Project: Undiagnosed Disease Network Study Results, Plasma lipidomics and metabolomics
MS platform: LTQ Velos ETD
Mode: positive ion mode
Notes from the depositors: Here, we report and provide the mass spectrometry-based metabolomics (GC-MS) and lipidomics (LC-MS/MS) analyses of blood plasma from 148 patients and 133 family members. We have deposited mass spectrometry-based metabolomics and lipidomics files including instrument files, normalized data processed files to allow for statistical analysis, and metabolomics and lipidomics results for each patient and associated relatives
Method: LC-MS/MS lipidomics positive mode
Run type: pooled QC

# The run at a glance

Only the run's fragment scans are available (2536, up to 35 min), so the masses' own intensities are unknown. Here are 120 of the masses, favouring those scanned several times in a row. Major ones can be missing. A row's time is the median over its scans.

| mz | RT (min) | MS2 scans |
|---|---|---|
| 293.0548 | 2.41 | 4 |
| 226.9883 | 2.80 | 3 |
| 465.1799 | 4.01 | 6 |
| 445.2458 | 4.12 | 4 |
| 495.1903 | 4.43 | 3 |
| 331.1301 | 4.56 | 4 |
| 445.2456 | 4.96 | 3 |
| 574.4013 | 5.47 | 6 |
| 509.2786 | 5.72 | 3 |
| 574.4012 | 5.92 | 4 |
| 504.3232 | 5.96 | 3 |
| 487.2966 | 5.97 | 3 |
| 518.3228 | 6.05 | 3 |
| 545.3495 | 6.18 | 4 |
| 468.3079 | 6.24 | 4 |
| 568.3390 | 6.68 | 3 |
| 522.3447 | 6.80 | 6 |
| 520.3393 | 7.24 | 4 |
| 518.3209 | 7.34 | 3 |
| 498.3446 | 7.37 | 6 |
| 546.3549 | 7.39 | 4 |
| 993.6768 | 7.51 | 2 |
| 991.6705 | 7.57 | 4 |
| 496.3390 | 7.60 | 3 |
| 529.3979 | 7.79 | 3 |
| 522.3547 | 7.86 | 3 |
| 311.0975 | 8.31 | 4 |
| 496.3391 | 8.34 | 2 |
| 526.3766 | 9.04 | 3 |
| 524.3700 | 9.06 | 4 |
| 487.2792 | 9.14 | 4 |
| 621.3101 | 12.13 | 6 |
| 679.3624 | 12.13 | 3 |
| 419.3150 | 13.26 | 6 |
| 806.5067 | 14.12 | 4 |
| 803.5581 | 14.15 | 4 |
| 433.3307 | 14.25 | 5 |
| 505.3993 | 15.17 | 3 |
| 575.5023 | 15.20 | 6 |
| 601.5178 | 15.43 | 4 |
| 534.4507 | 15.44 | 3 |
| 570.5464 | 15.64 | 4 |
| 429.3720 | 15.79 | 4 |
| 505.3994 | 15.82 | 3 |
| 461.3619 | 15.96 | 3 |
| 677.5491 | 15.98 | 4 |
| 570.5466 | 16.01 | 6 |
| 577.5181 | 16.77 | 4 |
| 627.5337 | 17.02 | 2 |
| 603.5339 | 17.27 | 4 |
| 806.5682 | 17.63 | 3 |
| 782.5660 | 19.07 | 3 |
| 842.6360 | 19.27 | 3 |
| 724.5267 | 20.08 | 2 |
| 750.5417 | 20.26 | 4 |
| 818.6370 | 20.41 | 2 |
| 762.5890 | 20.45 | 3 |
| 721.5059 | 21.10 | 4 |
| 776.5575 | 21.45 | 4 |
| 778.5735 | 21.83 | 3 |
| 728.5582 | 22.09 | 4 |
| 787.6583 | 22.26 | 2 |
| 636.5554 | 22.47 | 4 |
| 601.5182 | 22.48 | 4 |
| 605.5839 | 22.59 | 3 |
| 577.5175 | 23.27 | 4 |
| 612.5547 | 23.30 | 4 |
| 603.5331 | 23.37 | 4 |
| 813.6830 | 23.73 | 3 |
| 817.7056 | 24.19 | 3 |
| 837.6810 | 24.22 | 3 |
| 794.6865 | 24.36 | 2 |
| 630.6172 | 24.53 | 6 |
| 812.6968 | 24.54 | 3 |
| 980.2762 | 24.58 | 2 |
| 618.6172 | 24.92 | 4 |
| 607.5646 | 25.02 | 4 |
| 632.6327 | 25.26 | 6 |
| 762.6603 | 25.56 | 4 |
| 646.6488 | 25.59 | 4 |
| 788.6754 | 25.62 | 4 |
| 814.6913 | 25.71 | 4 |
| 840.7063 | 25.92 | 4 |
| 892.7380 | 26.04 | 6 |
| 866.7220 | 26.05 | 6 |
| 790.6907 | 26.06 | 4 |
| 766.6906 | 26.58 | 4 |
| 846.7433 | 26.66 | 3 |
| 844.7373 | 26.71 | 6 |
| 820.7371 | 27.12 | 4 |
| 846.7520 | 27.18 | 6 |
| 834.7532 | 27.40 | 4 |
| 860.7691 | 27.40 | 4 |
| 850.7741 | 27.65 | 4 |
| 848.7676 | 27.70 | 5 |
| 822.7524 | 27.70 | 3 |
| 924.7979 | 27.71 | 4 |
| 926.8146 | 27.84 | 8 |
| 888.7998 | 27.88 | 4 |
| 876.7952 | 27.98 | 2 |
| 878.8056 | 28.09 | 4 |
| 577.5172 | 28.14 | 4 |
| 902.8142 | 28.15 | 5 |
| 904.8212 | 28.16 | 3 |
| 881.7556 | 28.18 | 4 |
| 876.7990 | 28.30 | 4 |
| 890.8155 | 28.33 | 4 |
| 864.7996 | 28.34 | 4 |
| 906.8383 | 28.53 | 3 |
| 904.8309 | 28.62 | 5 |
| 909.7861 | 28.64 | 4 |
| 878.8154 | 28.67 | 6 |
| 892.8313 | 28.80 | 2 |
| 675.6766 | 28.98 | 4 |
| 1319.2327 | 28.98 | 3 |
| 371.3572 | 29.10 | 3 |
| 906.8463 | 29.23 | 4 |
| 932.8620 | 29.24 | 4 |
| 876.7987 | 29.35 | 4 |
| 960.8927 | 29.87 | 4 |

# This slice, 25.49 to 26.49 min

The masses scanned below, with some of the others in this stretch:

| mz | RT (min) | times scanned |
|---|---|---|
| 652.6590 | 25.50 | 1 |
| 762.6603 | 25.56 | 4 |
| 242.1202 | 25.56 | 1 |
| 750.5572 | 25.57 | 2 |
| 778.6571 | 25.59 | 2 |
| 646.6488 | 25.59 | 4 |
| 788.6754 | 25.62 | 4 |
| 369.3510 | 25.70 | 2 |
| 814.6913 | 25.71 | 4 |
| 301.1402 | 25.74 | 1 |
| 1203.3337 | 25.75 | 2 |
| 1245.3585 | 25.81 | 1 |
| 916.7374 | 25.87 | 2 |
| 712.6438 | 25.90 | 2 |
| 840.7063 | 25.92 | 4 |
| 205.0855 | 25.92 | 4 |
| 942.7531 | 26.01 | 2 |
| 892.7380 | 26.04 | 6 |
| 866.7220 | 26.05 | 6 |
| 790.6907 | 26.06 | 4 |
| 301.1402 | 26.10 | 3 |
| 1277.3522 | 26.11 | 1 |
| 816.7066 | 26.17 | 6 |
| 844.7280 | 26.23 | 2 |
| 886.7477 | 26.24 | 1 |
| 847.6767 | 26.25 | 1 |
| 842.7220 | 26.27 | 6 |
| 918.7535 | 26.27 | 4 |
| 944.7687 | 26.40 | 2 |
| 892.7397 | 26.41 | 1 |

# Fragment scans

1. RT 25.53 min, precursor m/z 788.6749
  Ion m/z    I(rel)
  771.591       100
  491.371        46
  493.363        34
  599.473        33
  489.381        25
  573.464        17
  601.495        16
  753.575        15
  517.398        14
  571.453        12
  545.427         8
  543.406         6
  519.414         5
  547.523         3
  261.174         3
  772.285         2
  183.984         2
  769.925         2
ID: Best ion formula, uncertain: C49H90NO6+. A better scan would help confirm this. Some main peaks are unassigned, so the spectrum may be mixed.

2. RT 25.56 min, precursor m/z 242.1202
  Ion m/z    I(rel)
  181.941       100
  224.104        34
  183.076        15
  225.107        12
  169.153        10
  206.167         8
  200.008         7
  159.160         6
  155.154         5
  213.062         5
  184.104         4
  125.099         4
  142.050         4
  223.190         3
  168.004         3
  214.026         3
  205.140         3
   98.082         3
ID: No annotation.

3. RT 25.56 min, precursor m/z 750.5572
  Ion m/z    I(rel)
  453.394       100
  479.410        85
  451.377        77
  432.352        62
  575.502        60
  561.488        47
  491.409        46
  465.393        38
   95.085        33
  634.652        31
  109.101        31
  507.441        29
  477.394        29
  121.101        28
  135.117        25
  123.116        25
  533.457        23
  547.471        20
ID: Low-mass fragments fit 135.117 C10H15+, 123.116 C9H15+, 121.101 C9H13+, 109.101 C8H13+, 95.085 C7H11+.

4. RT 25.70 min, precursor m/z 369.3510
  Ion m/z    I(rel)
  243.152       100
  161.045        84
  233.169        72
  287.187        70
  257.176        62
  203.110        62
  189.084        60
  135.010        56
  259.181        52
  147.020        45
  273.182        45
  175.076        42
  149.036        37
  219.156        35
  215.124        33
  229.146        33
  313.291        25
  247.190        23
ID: Composition C27H45+; not identified further. A better scan would help confirm this. Some main peaks are unassigned, so the spectrum may be mixed.

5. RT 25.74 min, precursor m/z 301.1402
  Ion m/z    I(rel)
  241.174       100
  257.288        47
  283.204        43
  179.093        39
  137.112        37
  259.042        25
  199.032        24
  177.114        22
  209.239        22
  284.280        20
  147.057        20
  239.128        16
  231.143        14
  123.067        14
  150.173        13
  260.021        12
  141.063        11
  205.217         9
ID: Best ion formula, uncertain: C16H22NaO4+. A better scan would help confirm this. Some main peaks are unassigned, so the spectrum may be mixed.

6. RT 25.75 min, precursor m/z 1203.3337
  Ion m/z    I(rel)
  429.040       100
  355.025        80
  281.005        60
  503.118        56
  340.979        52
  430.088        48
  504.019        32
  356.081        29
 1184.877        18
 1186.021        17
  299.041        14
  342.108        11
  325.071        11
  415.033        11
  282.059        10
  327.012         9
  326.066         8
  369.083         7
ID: Likely siloxane background ion. A better scan would help confirm this. Confidence 0.93.

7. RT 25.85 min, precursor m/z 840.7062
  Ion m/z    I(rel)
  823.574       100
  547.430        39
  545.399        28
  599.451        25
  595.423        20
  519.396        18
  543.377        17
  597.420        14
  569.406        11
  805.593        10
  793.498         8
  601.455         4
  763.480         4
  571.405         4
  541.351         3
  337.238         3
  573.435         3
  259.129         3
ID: Best ion formula, uncertain: C53H94NO6+. Some main peaks are unassigned, so the spectrum may be mixed.

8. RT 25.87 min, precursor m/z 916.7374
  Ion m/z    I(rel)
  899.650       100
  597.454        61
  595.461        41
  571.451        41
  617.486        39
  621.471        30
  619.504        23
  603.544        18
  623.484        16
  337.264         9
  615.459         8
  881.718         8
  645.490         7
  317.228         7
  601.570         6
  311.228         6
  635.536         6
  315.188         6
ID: Best ion formula, uncertain: C59H98NO6+.

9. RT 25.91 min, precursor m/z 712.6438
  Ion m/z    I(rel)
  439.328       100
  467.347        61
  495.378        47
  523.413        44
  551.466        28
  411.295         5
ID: Composition C43H86NO6+; not identified further. A better scan would help confirm this. Some main peaks are unassigned, so the spectrum may be mixed.

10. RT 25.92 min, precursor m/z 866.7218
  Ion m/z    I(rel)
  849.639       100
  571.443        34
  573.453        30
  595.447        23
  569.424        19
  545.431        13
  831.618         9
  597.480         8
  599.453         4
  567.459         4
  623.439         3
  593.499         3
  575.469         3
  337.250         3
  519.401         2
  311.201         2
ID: Composition C55H96NO6+; not identified further. A better scan would help confirm this. Some main peaks are unassigned, so the spectrum may be mixed.

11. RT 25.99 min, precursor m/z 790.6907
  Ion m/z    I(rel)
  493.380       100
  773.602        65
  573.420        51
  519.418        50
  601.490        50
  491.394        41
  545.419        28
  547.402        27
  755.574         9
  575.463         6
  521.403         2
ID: Best ion formula, uncertain: C49H92NO6+. Some main peaks are unassigned, so the spectrum may be mixed.

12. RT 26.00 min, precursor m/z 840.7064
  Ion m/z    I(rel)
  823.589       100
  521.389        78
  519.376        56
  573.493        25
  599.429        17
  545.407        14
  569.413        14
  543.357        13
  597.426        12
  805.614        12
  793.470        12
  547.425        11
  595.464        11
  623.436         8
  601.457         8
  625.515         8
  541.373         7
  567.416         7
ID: Best ion formula, uncertain: C53H94NO6+. Some main peaks are unassigned, so the spectrum may be mixed.

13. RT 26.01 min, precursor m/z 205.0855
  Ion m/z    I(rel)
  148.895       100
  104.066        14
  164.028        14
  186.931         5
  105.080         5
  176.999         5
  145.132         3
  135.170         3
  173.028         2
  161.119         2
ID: Best ion formula, uncertain: C12H13O3+. A better scan would help confirm this. Some main peaks are unassigned, so the spectrum may be mixed.

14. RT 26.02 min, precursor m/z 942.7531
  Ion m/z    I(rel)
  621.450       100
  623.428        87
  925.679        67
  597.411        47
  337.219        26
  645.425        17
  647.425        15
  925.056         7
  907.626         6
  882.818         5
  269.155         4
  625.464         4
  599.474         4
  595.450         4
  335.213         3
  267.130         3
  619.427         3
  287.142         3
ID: Best ion formula, uncertain: C61H100NO6+.

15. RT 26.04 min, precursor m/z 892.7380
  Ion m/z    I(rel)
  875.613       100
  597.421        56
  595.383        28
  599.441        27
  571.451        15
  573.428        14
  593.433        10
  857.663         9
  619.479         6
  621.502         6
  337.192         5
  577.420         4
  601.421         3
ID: Best ion formula, uncertain: C57H98NO6+. Some main peaks are unassigned, so the spectrum may be mixed.

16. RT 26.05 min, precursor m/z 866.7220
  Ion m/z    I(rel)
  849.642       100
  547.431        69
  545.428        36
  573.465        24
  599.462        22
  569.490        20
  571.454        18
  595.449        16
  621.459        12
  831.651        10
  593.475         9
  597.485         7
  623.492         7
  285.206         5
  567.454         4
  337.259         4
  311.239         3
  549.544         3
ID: Best ion formula, uncertain: C55H96NO6+. Some main peaks are unassigned, so the spectrum may be mixed.

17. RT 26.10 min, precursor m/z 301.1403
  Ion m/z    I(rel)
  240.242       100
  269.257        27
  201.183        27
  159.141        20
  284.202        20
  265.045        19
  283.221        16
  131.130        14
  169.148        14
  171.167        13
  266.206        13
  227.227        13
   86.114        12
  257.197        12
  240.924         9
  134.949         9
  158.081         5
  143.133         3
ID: Best ion formula, uncertain: C16H22NaO4+. A better scan would help confirm this.

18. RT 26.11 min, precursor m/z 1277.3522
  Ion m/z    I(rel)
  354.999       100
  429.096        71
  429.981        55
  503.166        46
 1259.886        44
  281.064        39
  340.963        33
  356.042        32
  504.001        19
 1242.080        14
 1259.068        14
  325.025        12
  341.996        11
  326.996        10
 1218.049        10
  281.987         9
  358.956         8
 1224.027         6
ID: Likely siloxane background ion. A better scan would help confirm this. Confidence 0.93.

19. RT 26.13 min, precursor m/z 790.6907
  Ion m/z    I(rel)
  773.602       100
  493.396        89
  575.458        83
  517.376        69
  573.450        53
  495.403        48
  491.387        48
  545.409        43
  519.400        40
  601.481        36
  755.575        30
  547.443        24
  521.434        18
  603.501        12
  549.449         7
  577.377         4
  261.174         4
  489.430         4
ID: Best ion formula, uncertain: C49H92NO6+. Some main peaks are unassigned, so the spectrum may be mixed.

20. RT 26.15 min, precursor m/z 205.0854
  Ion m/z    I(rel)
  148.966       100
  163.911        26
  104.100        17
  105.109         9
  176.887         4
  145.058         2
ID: Best ion formula, uncertain: C12H13O3+. Some main peaks are unassigned, so the spectrum may be mixed.

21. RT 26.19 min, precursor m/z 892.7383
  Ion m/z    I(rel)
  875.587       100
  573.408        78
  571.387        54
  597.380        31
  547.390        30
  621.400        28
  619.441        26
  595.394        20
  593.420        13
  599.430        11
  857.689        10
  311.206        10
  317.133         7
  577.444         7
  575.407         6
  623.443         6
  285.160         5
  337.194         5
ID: Best ion formula, uncertain: C57H98NO6+.

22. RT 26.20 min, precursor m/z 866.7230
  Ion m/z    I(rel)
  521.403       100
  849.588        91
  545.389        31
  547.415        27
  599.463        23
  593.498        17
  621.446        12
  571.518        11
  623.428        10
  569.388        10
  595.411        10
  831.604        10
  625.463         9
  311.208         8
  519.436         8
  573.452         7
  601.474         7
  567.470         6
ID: Best ion formula, uncertain: C55H96NO6+.

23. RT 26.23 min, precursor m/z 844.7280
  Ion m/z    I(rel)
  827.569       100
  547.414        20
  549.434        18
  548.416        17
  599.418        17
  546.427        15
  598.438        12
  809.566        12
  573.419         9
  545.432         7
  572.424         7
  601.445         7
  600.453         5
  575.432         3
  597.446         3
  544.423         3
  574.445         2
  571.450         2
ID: Best ion formula, uncertain: C53H96NO6+. The selected precursor is its M+2 isotope peak.

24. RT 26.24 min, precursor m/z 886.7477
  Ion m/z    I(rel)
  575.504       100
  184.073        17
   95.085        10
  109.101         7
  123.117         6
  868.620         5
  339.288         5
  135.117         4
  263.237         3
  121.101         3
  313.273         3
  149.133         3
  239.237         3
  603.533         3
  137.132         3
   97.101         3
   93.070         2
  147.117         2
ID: C55H100NO7+; most likely C55H96O7 as [M+NH4]+. No structure assigned. Confidence 0.89. Likely class: Glycerolipids.
Fragment ions: 575.504 C37H67O4+; 339.288 C21H39O3+; 123.117 C9H15+; 109.101 C8H13+; 95.085 C7H11+

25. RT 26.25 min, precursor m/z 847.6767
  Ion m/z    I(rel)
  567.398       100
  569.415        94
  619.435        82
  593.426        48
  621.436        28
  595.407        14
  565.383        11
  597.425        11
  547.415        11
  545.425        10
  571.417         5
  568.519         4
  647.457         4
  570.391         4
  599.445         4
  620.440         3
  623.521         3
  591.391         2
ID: Composition C53H92NaO6+; not identified further. A better scan would help confirm this.

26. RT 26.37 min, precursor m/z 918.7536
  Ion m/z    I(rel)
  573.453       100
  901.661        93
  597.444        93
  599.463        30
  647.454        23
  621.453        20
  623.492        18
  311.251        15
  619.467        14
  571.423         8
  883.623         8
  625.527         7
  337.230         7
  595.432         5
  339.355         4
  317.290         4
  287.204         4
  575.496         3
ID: Best ion formula, uncertain: C59H100NO6+.

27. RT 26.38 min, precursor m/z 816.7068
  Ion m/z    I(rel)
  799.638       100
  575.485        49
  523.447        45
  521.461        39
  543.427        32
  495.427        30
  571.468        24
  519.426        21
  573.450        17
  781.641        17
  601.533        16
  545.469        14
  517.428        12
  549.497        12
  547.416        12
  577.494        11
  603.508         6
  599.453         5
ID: Best ion formula, uncertain: C51H94NO6+. Some main peaks are unassigned, so the spectrum may be mixed.

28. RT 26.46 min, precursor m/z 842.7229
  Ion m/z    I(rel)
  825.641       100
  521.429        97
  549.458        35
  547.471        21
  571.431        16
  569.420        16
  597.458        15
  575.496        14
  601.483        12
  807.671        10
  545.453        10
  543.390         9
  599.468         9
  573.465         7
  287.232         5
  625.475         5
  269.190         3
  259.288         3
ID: Best ion formula, uncertain: C53H96NO6+. Some main peaks are unassigned, so the spectrum may be mixed.

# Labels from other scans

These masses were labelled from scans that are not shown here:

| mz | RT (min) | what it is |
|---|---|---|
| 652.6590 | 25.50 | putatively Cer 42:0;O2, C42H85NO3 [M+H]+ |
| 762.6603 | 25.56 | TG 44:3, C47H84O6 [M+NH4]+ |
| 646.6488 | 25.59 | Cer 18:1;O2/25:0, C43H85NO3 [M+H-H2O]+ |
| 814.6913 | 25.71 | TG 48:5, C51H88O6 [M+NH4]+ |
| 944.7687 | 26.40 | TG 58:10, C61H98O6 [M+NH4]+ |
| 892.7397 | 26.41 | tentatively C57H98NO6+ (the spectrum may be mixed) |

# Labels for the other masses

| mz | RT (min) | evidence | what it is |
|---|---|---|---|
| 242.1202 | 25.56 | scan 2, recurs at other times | unlabelled (perhaps background, or a peak's tail) |
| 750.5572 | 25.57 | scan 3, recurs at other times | unlabelled (perhaps background, or a peak's tail) |
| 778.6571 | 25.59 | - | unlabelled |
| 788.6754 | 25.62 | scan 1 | tentatively C49H90NO6+ (the spectrum may be mixed) |
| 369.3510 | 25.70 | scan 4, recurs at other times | probably C27H45+ (the spectrum may be mixed) (perhaps background, or a peak's tail) |
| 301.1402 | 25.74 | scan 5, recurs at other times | tentatively C16H22NaO4+ (the spectrum may be mixed) (perhaps background, or a peak's tail) |
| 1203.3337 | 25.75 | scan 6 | probably a siloxane background ion |
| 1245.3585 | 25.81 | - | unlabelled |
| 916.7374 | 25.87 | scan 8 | tentatively C59H98NO6+ |
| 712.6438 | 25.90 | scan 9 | probably C43H86NO6+ (the spectrum may be mixed) |
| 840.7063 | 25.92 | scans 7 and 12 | tentatively C53H94NO6+ (the spectrum may be mixed) |
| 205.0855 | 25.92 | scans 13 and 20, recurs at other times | tentatively C12H13O3+ (the spectrum may be mixed) (perhaps background, or a peak's tail) |
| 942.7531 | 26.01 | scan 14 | tentatively C61H100NO6+ |
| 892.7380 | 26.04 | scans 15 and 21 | tentatively C57H98NO6+ (the spectrum may be mixed) |
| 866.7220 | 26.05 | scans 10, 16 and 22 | probably C55H96NO6+ (the spectrum may be mixed) |
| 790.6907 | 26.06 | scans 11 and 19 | tentatively C49H92NO6+ (the spectrum may be mixed) |
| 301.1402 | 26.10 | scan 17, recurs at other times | tentatively C16H22NaO4+ (perhaps background, or a peak's tail) |
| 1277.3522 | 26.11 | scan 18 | probably a siloxane background ion |
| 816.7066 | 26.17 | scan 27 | tentatively C51H94NO6+ (the spectrum may be mixed) |
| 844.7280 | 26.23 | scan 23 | perhaps an isotope peak of C53H96NO6+ |
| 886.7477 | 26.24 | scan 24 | probably C55H96O7 [M+NH4]+ |
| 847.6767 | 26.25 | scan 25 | probably C53H92NaO6+ |
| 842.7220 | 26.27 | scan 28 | tentatively C53H96NO6+ (the spectrum may be mixed) |
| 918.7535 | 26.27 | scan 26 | tentatively C59H100NO6+ |